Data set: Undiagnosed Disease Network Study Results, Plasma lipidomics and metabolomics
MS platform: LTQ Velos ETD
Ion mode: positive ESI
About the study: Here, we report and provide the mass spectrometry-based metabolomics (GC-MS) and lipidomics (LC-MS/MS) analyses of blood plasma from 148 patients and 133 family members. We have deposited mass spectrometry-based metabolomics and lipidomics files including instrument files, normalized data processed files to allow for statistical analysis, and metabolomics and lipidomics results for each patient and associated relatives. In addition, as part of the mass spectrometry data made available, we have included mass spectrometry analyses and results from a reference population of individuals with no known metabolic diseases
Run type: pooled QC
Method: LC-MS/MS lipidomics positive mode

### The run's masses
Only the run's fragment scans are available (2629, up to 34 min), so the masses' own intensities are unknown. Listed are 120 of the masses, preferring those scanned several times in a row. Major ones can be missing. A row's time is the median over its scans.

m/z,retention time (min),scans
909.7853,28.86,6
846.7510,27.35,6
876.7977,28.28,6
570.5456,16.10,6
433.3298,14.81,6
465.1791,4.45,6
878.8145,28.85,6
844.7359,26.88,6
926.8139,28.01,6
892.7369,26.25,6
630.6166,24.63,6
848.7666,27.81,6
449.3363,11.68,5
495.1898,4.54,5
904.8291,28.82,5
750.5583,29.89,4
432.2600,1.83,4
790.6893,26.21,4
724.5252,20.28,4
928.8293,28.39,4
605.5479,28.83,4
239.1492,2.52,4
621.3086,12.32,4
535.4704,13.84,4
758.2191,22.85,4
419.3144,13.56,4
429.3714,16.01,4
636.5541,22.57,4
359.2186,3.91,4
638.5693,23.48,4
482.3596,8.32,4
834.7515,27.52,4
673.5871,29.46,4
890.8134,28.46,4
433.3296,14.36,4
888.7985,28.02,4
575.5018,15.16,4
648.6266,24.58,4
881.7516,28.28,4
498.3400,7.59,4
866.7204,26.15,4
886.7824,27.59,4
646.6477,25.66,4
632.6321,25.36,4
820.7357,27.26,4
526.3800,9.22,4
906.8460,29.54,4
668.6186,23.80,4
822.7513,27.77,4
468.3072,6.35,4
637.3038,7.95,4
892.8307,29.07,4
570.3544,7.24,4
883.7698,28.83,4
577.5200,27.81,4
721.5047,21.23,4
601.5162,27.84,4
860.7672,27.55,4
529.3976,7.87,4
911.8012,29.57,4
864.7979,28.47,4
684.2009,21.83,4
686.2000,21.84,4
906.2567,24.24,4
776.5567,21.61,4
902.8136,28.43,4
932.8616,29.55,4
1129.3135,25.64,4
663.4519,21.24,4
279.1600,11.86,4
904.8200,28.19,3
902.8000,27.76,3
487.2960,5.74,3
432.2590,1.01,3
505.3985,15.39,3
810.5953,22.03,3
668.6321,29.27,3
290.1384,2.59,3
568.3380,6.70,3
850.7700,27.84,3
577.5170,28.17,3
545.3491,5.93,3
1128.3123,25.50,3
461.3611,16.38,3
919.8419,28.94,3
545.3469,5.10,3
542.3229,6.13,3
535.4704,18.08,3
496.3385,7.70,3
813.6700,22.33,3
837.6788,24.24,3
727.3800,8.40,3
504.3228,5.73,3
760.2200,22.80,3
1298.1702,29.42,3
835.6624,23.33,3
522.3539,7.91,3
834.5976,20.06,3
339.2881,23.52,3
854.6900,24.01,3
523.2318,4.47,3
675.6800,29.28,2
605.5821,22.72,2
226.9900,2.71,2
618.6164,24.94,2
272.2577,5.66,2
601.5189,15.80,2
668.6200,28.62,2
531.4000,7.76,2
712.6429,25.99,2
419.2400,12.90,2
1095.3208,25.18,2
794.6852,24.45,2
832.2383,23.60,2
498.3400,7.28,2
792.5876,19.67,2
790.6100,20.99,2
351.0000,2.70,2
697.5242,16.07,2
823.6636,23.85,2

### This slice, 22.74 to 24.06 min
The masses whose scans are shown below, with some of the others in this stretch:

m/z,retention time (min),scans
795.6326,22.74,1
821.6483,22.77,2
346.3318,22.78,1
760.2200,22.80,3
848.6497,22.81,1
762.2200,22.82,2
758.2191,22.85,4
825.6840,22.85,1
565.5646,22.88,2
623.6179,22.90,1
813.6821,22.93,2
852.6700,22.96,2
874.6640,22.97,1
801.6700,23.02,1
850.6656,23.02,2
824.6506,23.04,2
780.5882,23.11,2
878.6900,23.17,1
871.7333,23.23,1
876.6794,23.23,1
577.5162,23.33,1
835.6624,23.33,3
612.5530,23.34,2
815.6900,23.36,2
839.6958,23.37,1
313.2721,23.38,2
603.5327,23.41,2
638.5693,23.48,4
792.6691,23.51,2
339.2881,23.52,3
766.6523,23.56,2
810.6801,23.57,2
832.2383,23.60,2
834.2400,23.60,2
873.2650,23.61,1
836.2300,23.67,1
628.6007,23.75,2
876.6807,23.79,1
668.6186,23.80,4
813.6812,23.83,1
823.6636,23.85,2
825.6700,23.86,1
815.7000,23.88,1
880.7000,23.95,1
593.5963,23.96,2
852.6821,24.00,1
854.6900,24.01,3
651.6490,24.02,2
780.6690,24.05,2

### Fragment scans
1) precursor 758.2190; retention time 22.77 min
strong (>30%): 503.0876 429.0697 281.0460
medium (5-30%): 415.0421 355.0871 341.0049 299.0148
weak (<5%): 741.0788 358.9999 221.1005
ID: Likely siloxane background ion. Confidence 0.95.

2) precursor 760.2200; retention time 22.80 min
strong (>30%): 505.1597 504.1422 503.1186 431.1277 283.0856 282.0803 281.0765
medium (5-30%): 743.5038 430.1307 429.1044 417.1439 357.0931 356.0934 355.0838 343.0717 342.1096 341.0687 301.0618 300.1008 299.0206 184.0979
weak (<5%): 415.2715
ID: Likely siloxane background ion. A better scan would help confirm this. Confidence 0.93.

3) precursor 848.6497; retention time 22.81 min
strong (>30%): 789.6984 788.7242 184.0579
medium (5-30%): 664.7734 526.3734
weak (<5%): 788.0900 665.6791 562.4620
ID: Tentative composition C50H91NO7P+. A better scan would help confirm this. Much of the strong signal is not assigned to this ion.

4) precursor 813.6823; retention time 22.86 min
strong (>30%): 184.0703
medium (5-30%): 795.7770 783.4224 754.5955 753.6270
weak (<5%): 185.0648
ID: Ion formula C47H94N2O6P+; adduct and structure open.

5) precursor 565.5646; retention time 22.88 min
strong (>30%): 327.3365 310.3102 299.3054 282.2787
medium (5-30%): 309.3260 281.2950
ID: Likely N-[2-(hexadecanoylamino)ethyl]octadecanamide, CCCCCCCCCCCCCCCCCC(=O)NCCNC(=O)CCCCCCCCCCCCCCC or a close isomer (C36H72N2O2, [M+H]+). Confidence 0.73.
Peaks:
- 281.2950 C18H37N2+
- 282.2787 C18H36NO+
- 299.3054 C18H39N2O+
- 309.3260 C20H41N2+
- 310.3102 C20H40NO+
- 327.3365 C20H43N2O+

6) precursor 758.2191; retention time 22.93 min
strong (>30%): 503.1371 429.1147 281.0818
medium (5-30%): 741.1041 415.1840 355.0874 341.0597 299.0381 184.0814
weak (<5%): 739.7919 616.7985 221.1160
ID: Likely siloxane background ion. A better scan would help confirm this. Confidence 0.93.

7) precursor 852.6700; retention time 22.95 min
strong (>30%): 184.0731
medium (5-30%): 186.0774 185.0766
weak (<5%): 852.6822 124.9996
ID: Probably PC O-42:5, C50H92NO7P, as [M+H]+. What was isolated is the M+2 isotope of that ion. Confidence 0.72.

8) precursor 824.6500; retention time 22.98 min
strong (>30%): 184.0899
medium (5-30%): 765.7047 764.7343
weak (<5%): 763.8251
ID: Tentative composition C48H91NO7P+. A better scan would help confirm this.

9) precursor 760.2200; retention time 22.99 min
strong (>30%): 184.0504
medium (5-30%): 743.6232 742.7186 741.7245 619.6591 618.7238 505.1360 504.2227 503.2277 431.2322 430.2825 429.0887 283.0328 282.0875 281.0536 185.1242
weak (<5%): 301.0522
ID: Likely siloxane background ion. A better scan would help confirm this. Confidence 0.93.

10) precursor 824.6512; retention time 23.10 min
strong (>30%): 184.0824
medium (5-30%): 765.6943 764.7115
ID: Ion formula C48H91NO7P+; adduct and structure open. A better scan would help confirm this.

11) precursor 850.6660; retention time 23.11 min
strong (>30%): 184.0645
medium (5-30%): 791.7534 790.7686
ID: Probably PC 42:3, C50H94NO8P, as [M+H-H2O]+. Confidence 0.72.

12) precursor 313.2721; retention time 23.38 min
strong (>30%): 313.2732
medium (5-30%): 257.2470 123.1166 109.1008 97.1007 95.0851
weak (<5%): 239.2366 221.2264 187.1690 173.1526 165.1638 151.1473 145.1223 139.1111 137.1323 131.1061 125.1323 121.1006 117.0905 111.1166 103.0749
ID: Probably MG 16:0, C19H38O4, as [M+H-H2O]+. Confidence 0.74.
Peaks:
- 95.0851 C7H11+
- 97.1007 C7H13+
- 103.0749 C5H11O2+
- 109.1008 C8H13+
- 111.1166 C8H15+
- 117.0905 C6H13O2+
- 121.1006 C9H13+
- 123.1166 C9H15+
- 125.1323 C9H17+
- 137.1323 C10H17+
- 139.1111 C9H15O+
- 151.1473 C11H19+
- 173.1526 C10H21O2+
- 221.2264 C16H29+
- 239.2366 C16H31O+
- 257.2470 C16H33O2+
- 313.2732 precursor

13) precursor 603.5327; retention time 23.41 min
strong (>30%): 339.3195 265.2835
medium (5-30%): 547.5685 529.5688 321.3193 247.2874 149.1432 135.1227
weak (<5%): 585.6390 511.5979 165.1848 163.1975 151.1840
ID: Tentative composition C39H71O4+.

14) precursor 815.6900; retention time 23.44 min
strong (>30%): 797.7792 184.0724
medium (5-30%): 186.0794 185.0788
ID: Tentatively the lipid SM 42:2;O2 (C47H93N2O6P, [M+H]+). What was isolated is the M+2 isotope of that ion. Confidence 0.51.

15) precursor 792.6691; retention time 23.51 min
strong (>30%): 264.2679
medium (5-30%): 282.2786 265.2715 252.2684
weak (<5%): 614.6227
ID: Probably HexCer 42:2;O2, C48H91NO8, as [M+H-H2O]+. Confidence 0.82.
Peaks:
- 252.2684 C17H34N+
- 264.2679 C18H34N+
- 282.2786 C18H36NO+
- 614.6227 C42H80NO+

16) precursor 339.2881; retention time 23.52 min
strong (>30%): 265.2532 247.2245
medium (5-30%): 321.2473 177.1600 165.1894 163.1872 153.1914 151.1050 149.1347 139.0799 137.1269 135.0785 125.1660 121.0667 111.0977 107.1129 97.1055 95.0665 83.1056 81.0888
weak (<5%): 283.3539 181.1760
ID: Ion C21H39O3+, likely [M+H]+ of C21H38O3; structure open.

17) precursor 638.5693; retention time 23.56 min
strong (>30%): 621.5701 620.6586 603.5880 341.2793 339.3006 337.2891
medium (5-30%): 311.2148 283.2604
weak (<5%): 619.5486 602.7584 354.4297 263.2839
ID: Tentative composition C39H76NO5+. Much of the strong signal is not assigned to this ion.

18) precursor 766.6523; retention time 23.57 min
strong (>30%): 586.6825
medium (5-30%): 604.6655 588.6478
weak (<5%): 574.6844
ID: Ion formula C46H88NO7+; adduct and structure open. A better scan would help confirm this. Much of the strong signal is not assigned to this ion.

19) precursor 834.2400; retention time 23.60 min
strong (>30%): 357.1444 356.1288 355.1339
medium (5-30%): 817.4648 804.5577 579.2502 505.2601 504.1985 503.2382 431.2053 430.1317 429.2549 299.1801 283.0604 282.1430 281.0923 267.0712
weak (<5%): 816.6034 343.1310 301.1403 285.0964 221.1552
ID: Likely siloxane background ion. A better scan would help confirm this. Confidence 0.93.

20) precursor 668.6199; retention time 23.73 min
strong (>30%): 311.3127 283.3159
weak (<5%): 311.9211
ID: Tentative composition C41H82NO5+. A better scan would help confirm this. Much of the strong signal is not assigned to this ion.

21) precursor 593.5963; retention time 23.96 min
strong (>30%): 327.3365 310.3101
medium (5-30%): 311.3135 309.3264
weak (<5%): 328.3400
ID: Likely CCCCCCCCCCCCCCCCCC(=O)NCCNC(=O)CCCCCCCCCCCCCCCCC or a close isomer (C38H76N2O2, [M+H]+). Confidence 0.75. Likely class: Fatty Acyls.
Peaks:
- 309.3264 C20H41N2+
- 310.3101 C20H40NO+
- 327.3365 C20H43N2O+

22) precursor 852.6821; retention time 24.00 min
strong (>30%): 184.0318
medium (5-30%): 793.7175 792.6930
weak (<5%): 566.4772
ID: Ion formula C50H95NO7P+; adduct and structure open. A better scan would help confirm this.

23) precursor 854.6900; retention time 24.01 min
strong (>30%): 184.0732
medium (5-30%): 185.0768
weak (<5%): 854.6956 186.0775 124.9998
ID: Tentatively the lipid PC O-42:4 (C50H94NO7P, [M+H]+). What was isolated is the M+2 isotope of that ion. Confidence 0.61.

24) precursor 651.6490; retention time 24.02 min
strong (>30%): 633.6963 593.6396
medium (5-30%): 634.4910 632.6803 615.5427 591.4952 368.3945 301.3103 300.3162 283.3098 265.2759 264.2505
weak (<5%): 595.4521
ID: Likely inorganic or metal-containing ion. A better scan would help confirm this. Confidence 0.78.

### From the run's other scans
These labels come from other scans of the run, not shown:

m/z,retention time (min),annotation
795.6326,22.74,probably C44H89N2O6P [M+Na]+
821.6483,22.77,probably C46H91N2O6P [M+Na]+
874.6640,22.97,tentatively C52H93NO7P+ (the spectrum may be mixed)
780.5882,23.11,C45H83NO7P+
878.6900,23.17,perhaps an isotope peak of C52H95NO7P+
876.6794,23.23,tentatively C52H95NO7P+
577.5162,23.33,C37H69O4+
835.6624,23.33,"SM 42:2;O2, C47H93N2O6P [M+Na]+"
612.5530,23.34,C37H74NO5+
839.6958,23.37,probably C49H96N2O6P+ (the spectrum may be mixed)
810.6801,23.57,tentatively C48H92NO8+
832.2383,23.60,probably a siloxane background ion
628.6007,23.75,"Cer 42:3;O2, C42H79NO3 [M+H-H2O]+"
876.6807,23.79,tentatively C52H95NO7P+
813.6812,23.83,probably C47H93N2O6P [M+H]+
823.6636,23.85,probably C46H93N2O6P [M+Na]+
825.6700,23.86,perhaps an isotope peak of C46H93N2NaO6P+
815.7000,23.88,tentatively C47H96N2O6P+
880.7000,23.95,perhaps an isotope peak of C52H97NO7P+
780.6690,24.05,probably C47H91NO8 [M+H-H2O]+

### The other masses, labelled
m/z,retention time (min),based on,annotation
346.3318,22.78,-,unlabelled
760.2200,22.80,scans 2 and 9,probably a siloxane background ion
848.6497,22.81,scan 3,tentatively C50H91NO7P+ (the spectrum may be mixed)
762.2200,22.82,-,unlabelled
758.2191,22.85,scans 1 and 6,probably a siloxane background ion
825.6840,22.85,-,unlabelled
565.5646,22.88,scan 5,"likely N-[2-(hexadecanoylamino)ethyl]octadecanamide or an isomer, C36H72N2O2 [M+H]+, usually a lab contaminant"
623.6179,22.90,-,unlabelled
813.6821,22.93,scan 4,probably C47H94N2O6P+
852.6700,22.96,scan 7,perhaps an isotope peak of C50H93NO7P+
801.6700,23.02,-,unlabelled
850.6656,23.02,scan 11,"likely PC 42:3, C50H94NO8P [M+H-H2O]+"
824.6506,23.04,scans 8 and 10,tentatively C48H91NO7P+
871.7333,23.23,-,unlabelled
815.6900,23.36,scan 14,perhaps an isotope peak of C47H94N2O6P+
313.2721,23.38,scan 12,"likely MG 16:0, C19H38O4 [M+H-H2O]+"
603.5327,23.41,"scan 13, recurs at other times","tentatively C39H71O4+ (perhaps background, or a peak's tail)"
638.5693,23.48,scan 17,tentatively C39H76NO5+ (the spectrum may be mixed)
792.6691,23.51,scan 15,"likely HexCer 42:2;O2, C48H91NO8 [M+H-H2O]+"
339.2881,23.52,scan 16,probably C21H38O3 [M+H]+
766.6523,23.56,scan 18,probably C46H88NO7+ (the spectrum may be mixed)
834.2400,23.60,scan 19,probably a siloxane background ion
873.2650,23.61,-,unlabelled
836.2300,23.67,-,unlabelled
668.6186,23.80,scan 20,tentatively C41H82NO5+ (the spectrum may be mixed)
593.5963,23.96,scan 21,"likely CCCCCCCCCCCCCCCCCC(=O)NCCNC(=O)CCCCCCCCCCCCCCCCC or an isomer, C38H76N2O2 [M+H]+, usually a lab contaminant"
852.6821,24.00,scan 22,probably C50H95NO7P+
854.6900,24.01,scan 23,perhaps an isotope peak of C50H95NO7P+
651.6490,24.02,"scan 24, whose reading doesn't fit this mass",unlabelled